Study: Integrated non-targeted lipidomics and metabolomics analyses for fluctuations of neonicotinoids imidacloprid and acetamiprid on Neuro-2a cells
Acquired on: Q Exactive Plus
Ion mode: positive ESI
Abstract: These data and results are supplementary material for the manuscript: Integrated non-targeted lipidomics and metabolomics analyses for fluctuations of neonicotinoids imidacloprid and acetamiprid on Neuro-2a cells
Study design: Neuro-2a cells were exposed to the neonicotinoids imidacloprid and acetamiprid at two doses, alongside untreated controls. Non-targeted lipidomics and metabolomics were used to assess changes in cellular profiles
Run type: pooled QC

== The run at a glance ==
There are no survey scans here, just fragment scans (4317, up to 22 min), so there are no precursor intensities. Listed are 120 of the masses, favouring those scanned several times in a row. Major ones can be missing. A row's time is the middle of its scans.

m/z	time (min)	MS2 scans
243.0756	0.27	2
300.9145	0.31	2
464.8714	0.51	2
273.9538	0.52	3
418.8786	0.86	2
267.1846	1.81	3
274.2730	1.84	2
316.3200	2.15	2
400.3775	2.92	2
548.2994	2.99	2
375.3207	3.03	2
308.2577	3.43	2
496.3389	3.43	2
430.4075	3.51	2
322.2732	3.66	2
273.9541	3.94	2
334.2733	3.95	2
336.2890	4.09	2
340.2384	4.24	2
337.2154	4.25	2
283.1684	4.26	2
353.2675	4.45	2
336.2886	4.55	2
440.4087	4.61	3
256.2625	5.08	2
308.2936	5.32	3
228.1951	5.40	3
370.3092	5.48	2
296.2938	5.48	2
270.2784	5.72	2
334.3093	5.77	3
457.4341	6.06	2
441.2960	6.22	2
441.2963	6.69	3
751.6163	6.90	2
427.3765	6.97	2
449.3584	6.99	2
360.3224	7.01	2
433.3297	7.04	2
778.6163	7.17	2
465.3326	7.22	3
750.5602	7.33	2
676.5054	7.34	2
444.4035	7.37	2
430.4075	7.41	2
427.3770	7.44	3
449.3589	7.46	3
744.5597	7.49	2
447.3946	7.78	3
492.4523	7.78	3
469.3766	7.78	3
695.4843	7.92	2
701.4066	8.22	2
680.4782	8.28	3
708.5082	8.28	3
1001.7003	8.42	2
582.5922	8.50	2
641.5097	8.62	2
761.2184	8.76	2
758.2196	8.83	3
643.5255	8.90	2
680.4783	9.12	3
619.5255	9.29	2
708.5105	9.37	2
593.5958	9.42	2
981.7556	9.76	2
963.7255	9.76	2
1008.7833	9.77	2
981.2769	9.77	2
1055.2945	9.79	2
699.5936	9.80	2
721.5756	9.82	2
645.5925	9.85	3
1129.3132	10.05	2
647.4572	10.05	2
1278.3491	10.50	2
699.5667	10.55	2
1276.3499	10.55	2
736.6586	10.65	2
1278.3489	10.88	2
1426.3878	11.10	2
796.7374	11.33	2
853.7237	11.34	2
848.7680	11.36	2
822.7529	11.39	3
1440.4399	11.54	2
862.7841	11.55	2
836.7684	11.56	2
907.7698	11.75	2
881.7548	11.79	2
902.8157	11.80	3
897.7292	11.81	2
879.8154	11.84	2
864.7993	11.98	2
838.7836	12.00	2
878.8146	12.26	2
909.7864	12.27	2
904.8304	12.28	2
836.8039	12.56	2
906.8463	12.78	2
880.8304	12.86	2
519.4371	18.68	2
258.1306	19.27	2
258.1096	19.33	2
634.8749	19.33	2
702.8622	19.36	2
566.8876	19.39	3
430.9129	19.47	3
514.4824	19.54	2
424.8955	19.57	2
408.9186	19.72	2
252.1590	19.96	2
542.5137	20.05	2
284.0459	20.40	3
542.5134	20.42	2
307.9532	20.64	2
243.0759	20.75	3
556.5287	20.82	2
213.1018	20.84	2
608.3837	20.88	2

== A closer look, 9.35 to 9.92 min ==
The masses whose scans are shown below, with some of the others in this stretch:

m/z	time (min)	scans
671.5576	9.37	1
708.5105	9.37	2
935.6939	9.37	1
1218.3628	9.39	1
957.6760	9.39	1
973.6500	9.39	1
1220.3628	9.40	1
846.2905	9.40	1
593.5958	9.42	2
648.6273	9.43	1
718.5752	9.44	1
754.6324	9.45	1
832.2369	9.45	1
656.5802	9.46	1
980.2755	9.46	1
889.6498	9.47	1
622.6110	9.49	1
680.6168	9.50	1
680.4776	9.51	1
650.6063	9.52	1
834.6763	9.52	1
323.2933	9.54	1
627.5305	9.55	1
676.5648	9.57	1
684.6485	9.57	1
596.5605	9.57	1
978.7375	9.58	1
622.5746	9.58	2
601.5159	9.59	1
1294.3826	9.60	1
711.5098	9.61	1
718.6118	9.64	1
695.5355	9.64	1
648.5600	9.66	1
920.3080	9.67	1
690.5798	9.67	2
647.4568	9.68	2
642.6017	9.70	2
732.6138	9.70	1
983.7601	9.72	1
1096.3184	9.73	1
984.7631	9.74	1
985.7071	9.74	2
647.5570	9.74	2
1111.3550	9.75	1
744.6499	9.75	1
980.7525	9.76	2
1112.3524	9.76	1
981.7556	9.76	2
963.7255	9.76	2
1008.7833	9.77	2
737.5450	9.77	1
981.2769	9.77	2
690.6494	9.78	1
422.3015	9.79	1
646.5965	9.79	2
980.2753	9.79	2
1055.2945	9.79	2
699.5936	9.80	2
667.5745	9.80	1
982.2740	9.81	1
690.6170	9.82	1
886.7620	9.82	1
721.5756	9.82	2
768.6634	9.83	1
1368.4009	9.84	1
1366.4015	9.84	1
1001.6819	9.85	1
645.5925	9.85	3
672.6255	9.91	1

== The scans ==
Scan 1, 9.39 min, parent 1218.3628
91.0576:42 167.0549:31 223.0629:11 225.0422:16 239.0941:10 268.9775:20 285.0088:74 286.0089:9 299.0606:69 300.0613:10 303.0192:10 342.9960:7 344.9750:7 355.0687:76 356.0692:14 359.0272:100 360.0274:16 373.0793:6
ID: Likely siloxane background ion.

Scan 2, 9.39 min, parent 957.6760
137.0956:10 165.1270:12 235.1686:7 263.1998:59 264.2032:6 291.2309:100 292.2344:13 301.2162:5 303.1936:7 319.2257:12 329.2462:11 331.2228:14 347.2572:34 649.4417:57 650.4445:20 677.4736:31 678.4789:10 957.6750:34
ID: Fragments with one fitting formula: 165.1270 C11H17O+, 137.0956 C9H13O+.

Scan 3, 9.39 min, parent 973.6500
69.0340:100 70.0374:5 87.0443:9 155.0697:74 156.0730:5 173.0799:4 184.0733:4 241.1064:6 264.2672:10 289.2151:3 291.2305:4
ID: Fragments with one fitting formula: 87.0443 C4H7O2+, 69.0340 C4H5O+.

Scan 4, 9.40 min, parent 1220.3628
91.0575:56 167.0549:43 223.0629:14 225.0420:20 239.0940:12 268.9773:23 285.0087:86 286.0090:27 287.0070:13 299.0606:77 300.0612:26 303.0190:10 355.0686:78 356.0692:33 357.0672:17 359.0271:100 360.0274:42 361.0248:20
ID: Likely siloxane background ion.

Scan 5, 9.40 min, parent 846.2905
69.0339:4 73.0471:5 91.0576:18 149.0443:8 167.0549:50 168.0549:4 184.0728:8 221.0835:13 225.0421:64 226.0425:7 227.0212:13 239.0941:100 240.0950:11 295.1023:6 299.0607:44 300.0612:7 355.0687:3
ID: Likely siloxane background ion.

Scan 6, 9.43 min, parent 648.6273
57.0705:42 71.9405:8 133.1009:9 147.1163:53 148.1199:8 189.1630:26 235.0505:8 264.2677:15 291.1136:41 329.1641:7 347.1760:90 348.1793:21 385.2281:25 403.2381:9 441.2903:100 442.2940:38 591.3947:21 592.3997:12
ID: Fragments with one fitting formula: 147.1163 C11H15+, 133.1009 C10H13+.

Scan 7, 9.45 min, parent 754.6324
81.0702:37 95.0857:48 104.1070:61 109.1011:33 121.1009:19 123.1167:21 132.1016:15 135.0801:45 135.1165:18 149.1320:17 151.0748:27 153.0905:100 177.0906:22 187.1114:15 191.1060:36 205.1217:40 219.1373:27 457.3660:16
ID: Formula candidates: C48H84NO5+ 0.83. Under C48H84NO5+: peaks explained: 457.3660 C30H49O3+, 219.1373 C14H19O2+, 205.1217 C13H17O2+, 191.1060 C12H15O2+, 187.1114 C13H15O+, 177.0906 C11H13O2+, 153.0905 C9H13O2+, 151.0748 C9H11O2+, 149.1320 C11H17+, 135.1165 C10H15+, 135.0801 C9H11O+, 109.1011 C8H13+, 95.0857 C7H11+, 81.0702 C6H9+.

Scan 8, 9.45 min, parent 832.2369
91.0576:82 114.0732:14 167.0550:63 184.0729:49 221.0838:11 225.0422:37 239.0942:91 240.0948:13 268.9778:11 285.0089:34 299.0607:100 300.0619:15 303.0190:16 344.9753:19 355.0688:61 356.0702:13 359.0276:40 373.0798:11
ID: Likely siloxane background ion.

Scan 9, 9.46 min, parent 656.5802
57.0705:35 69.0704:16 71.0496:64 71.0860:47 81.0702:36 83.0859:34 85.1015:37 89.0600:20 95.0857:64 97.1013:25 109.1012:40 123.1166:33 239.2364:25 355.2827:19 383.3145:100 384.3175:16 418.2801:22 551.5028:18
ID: The ion is C39H78NO6+.
Fragment ions: 57.0705 C4H9+; 69.0704 C5H9+; 71.0496 C4H7O+; 71.0860 C5H11+; 81.0702 C6H9+; 83.0859 C6H11+; 85.1015 C6H13+; 95.0857 C7H11+; 97.1013 C7H13+; 109.1012 C8H13+; 239.2364 C16H31O+; 383.3145 C23H43O4+; 551.5028 C35H67O4+

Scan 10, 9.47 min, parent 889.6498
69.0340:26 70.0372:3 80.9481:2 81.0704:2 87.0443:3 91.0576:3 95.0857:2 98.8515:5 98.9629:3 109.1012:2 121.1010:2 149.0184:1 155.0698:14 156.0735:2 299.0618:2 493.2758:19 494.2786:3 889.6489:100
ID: Fragments with one fitting formula: 155.0698 C8H11O3+, 109.1012 C8H13+, 95.0857 C7H11+, 87.0443 C4H7O2+, 81.0704 C6H9+, 69.0340 C4H5O+.

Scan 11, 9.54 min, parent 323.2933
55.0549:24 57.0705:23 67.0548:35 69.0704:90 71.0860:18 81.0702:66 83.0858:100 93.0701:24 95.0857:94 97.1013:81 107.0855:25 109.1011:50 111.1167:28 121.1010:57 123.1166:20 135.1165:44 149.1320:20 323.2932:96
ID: The ion is C21H39O2+. Possibly formed in the source.
Fragment ions: 55.0549 C4H7+; 57.0705 C4H9+; 67.0548 C5H7+; 69.0704 C5H9+; 71.0860 C5H11+; 81.0702 C6H9+; 83.0858 C6H11+; 93.0701 C7H9+; 95.0857 C7H11+; 97.1013 C7H13+; 107.0855 C8H11+; 109.1011 C8H13+; 111.1167 C8H15+; 135.1165 C10H15+; 149.1320 C11H17+; 323.2932 precursor

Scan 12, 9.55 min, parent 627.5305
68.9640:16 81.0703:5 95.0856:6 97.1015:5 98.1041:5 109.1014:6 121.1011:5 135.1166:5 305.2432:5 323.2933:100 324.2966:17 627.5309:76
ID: C39H72NaO4+; most likely C39H72O4 as [M+Na]+. No structure assigned.
Fragment ions: 81.0703 C6H9+; 95.0856 C7H11+; 97.1015 C7H13+; 109.1014 C8H13+; 135.1166 C10H15+; 323.2933 C21H39O2+; 627.5309 precursor

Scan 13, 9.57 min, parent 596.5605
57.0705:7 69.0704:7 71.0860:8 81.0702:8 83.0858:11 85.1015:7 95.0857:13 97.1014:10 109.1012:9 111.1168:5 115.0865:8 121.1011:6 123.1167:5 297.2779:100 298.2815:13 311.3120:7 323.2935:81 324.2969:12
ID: C37H74NO4+; most likely C37H70O4 as [M+NH4]+. No structure assigned.
Chance of each structure for C37H70O4 [M+NH4]+: 0.08 [(2S)-2-hexadecanoyloxypropyl] (E)-octadec-9-enoate, CCCCCCCCC=CCCCCCCCC(=O)OCC(C)OC(=O)CCCCCCCCCCCCCCC; 0.08 1-hexadecanoyloxypropan-2-yl (Z)-octadec-9-enoate, CCCCCCCCC=CCCCCCCCC(=O)OC(C)COC(=O)CCCCCCCCCCCCCCC; 0.84 other
Fragment ions: 57.0705 C4H9+; 69.0704 C5H9+; 71.0860 C5H11+; 81.0702 C6H9+; 83.0858 C6H11+; 85.1015 C6H13+; 95.0857 C7H11+; 97.1014 C7H13+; 109.1012 C8H13+; 111.1168 C8H15+; 297.2779 C19H37O2+; 323.2935 C21H39O2+

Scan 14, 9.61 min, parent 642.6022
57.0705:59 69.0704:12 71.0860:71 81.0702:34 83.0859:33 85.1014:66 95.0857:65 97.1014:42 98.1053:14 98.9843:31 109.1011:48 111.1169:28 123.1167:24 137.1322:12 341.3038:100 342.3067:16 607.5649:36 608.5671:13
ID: The fragments point to diacylglycerol: DG 18:0_18:0, C39H76O5, [M+NH4]+.
Fragment ions: 57.0705 C4H9+; 69.0704 C5H9+; 71.0860 C5H11+; 81.0702 C6H9+; 83.0859 C6H11+; 85.1014 C6H13+; 95.0857 C7H11+; 97.1014 C7H13+; 109.1011 C8H13+; 111.1169 C8H15+; 137.1322 C10H17+; 341.3038 C21H41O3+; 607.5649 C39H75O4+

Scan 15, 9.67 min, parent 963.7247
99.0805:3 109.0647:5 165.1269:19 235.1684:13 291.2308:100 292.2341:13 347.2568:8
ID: Fragments with one fitting formula: 165.1269 C11H17O+, 109.0647 C7H9O+.

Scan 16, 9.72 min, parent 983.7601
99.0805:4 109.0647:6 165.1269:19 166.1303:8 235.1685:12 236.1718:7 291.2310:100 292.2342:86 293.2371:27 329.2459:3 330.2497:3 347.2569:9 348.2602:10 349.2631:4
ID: Fragments with one fitting formula: 165.1269 C11H17O+, 109.0647 C7H9O+.

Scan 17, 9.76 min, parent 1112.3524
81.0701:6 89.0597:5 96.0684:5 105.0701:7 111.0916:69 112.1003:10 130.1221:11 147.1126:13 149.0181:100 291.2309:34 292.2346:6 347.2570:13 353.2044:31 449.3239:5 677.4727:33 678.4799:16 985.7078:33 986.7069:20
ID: Fragments with one fitting formula: 147.1126 C6H15N2O2+, 111.0916 C6H11N2+, 105.0701 C8H9+, 89.0597 C4H9O2+, 81.0701 C6H9+.

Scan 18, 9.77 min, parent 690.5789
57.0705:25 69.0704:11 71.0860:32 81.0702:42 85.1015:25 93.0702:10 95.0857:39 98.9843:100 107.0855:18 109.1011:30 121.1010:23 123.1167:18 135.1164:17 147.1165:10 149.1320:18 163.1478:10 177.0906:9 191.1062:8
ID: Fragments with one fitting formula: 163.1478 C12H19+, 149.1320 C11H17+, 147.1165 C11H15+, 135.1164 C10H15+, 109.1011 C8H13+, 107.0855 C8H11+, 95.0857 C7H11+, 93.0702 C7H9+, 85.1015 C6H13+, 81.0702 C6H9+, 71.0860 C5H11+, 69.0704 C5H9+.

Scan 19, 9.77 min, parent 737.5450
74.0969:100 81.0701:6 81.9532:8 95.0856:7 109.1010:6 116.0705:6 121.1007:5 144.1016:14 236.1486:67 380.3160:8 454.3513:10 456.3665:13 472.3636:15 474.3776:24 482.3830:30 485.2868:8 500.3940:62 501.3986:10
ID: Fragments with one fitting formula: 144.1016 C7H14NO2+, 116.0705 C5H10NO2+, 109.1010 C8H13+, 95.0856 C7H11+, 81.0701 C6H9+, 74.0969 C4H12N+.

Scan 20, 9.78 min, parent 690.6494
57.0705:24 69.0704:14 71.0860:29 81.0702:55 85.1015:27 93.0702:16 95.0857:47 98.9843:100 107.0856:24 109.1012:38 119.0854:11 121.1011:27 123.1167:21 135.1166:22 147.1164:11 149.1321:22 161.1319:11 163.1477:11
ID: Fragments with one fitting formula: 163.1477 C12H19+, 161.1319 C12H17+, 149.1321 C11H17+, 147.1164 C11H15+, 135.1166 C10H15+, 119.0854 C9H11+, 109.1012 C8H13+, 107.0856 C8H11+, 95.0857 C7H11+, 93.0702 C7H9+, 85.1015 C6H13+, 81.0702 C6H9+, 71.0860 C5H11+, 69.0704 C5H9+.

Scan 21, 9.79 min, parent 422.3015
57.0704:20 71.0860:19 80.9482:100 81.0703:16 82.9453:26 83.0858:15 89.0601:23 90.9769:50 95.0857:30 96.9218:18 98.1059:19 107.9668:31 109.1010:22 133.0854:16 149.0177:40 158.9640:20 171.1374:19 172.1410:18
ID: The ion is C23H45KNO3+. This ion alone may not settle the call. Much of the strong signal is not assigned to this ion.

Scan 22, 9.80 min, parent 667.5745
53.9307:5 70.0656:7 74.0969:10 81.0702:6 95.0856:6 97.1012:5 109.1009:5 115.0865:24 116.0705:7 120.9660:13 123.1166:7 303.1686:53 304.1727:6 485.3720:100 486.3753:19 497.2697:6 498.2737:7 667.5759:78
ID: C39H81NaO4P+; most likely C39H81O4P as [M+Na]+. No structure assigned. This ion alone may not settle the call.
Fragment ions: 81.0702 C6H9+; 95.0856 C7H11+; 97.1012 C7H13+; 109.1009 C8H13+; 303.1686 C13H29NaO4P+; 485.3720 C26H55NaO4P+; 667.5759 precursor

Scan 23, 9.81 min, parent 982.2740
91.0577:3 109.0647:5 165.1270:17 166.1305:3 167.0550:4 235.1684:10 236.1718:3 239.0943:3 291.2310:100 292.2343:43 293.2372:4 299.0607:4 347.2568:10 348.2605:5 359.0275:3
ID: Fragments with one fitting formula: 165.1270 C11H17O+, 109.0647 C7H9O+.

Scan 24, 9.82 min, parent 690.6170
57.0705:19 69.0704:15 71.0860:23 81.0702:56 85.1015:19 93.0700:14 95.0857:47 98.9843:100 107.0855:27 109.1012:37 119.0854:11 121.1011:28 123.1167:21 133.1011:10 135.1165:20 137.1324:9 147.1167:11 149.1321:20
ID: Fragments with one fitting formula: 149.1321 C11H17+, 147.1167 C11H15+, 137.1324 C10H17+, 135.1165 C10H15+, 133.1011 C10H13+, 119.0854 C9H11+, 109.1012 C8H13+, 107.0855 C8H11+, 95.0857 C7H11+, 93.0700 C7H9+, 85.1015 C6H13+, 81.0702 C6H9+, 71.0860 C5H11+, 69.0704 C5H9+.

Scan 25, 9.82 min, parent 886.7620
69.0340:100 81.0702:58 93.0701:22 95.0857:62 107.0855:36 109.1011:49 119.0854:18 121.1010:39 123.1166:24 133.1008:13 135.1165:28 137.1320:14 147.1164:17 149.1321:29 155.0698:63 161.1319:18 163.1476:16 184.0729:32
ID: Fragments with one fitting formula: 163.1476 C12H19+, 161.1319 C12H17+, 155.0698 C8H11O3+, 149.1321 C11H17+, 147.1164 C11H15+, 137.1320 C10H17+, 135.1165 C10H15+, 133.1008 C10H13+, 119.0854 C9H11+, 109.1011 C8H13+, 107.0855 C8H11+, 95.0857 C7H11+, 93.0701 C7H9+, 81.0702 C6H9+, 69.0340 C4H5O+.

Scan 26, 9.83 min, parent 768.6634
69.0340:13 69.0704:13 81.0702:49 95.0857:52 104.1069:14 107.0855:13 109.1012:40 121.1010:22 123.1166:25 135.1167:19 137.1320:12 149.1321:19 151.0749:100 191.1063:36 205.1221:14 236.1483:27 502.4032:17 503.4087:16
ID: C53H86NO2+; most likely C53H82O2 as [M+NH4]+. No structure assigned.
Chance of each structure for C53H82O2 [M+NH4]+: 0.25 plastochromanol 8, CC(C)=CCCC(C)=CCCC(C)=CCCC(C)=CCCC(C)=CCCC(C)=CCCC(C)=CCCC(C)=CCCC1(C)CCc2cc(O)c(C)c(C)c2O1; 0.22 plastoquinol-9, CC(C)=CCCC(C)=CCCC(C)=CCCC(C)=CCCC(C)=CCCC(C)=CCCC(C)=CCCC(C)=CCCC(C)=CCc1cc(O)c(C)c(C)c1O; 0.53 other
Fragment ions: 69.0340 C4H5O+; 69.0704 C5H9+; 81.0702 C6H9+; 95.0857 C7H11+; 107.0855 C8H11+; 109.1012 C8H13+; 135.1167 C10H15+; 137.1320 C10H17+; 149.1321 C11H17+; 151.0749 C9H11O2+; 191.1063 C12H15O2+; 205.1221 C13H17O2+; 502.4032 C35H52NO+

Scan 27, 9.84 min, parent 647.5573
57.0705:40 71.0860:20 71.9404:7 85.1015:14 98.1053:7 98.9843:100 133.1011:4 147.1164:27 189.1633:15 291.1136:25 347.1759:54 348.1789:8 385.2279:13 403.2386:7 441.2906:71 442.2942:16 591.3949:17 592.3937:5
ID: This mass peaks at the same time as that of scan 14, and the two masses fit one molecule, C39H76O5, as [M+NH4]+ there and [M+Na]+ here. So this ion is probably C39H76NaO5+.
Fragment ions: 57.0705 C4H9+; 71.0860 C5H11+; 85.1015 C6H13+; 133.1011 C10H13+; 147.1164 C11H15+; 189.1633 C14H21+

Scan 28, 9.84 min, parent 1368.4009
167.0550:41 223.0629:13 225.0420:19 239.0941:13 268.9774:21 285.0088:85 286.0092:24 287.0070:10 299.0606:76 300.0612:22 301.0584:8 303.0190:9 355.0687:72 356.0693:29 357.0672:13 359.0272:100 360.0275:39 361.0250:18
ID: Likely siloxane background ion.

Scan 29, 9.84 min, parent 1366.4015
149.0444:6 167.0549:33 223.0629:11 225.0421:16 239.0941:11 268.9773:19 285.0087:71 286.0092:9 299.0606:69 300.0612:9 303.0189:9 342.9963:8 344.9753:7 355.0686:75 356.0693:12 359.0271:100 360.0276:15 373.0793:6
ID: Likely siloxane background ion.

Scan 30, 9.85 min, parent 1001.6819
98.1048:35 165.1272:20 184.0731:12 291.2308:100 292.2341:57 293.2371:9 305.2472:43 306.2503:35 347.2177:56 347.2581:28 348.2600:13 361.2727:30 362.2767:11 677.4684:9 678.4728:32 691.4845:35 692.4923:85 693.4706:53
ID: Fragments with one fitting formula: 165.1272 C11H17O+.

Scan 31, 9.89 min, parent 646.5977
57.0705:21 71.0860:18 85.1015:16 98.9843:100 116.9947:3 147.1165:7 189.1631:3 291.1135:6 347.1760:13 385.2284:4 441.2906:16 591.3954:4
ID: Best ion formula, uncertain: C39H82O4P+. What was isolated is the M+1 isotope of that ion.

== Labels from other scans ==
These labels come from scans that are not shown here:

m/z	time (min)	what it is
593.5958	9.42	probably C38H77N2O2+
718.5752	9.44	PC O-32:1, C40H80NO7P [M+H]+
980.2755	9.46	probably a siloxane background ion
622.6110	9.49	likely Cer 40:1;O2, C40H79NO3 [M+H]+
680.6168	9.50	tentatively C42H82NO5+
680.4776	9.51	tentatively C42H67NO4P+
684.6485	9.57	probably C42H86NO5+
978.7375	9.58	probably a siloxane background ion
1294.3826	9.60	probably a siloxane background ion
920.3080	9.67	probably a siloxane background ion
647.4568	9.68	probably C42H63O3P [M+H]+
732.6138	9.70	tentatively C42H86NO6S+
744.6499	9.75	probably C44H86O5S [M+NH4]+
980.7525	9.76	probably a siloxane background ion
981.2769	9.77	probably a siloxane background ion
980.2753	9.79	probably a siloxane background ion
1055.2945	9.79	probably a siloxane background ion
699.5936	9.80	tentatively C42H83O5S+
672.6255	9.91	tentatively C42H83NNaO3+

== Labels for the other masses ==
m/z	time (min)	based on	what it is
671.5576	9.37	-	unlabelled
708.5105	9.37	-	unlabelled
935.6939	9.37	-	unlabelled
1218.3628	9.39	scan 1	probably a siloxane background ion
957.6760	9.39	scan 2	unlabelled
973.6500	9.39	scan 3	unlabelled
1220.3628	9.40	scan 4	probably a siloxane background ion
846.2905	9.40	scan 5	probably a siloxane background ion
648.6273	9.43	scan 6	unlabelled
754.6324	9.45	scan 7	unlabelled
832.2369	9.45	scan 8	probably a siloxane background ion
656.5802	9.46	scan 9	C39H78NO6+
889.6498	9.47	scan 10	unlabelled
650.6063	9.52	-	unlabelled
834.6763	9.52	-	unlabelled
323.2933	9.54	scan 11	C21H39O2+
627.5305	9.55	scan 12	probably C39H72O4 [M+Na]+
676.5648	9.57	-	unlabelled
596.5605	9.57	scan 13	probably C37H70O4 [M+NH4]+
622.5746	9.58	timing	probably [M+NH4]+ of the molecule that gives 627.5305 (C39H72O4)
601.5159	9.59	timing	probably [M+Na]+ of the molecule that gives 596.5605 (C37H70O4)
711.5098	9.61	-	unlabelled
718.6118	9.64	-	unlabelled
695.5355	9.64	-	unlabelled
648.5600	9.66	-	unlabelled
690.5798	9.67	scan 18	unlabelled
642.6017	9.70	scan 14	DG 18:0_18:0, C39H76O5 [M+NH4]+
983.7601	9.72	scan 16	unlabelled
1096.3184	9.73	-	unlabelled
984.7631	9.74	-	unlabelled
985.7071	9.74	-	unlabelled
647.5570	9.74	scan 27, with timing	probably [M+Na]+ of the molecule that gives 642.6017 (DG 18:0_18:0)
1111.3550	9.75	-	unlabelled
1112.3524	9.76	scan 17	unlabelled
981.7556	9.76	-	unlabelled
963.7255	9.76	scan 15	unlabelled
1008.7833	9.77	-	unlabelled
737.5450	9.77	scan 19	unlabelled
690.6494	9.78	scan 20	unlabelled
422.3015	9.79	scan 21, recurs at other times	probably C23H45KNO3+ (the spectrum may be mixed) (perhaps background, or a peak's tail)
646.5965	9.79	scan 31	perhaps an isotope peak of C39H82O4P+
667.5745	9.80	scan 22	probably C39H81O4P [M+Na]+
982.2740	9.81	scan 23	unlabelled
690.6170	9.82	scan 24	unlabelled
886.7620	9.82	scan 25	unlabelled
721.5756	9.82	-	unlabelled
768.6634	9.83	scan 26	probably C53H82O2 [M+NH4]+
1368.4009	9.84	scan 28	probably a siloxane background ion
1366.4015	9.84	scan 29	probably a siloxane background ion
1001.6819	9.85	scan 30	unlabelled
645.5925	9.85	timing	probably [M+H]+ of the molecule that gives 667.5745 (C39H81O4P)

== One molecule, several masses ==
- At 9.55 min, 2 masses probably come from one molecule, C39H72O4: 627.5305 [M+Na]+ and 622.5746 [M+NH4]+.
- At 9.57 min, 2 masses probably come from one molecule, C37H70O4: 596.5605 [M+NH4]+ and 601.5159 [M+Na]+.
- At 9.70 min, 2 masses probably come from one molecule, DG 18:0_18:0 (C39H76O5): 642.6017 [M+NH4]+ and 647.5570 [M+Na]+.
- At 9.80 min, 2 masses probably come from one molecule, C39H81O4P: 667.5745 [M+Na]+ and 645.5925 [M+H]+.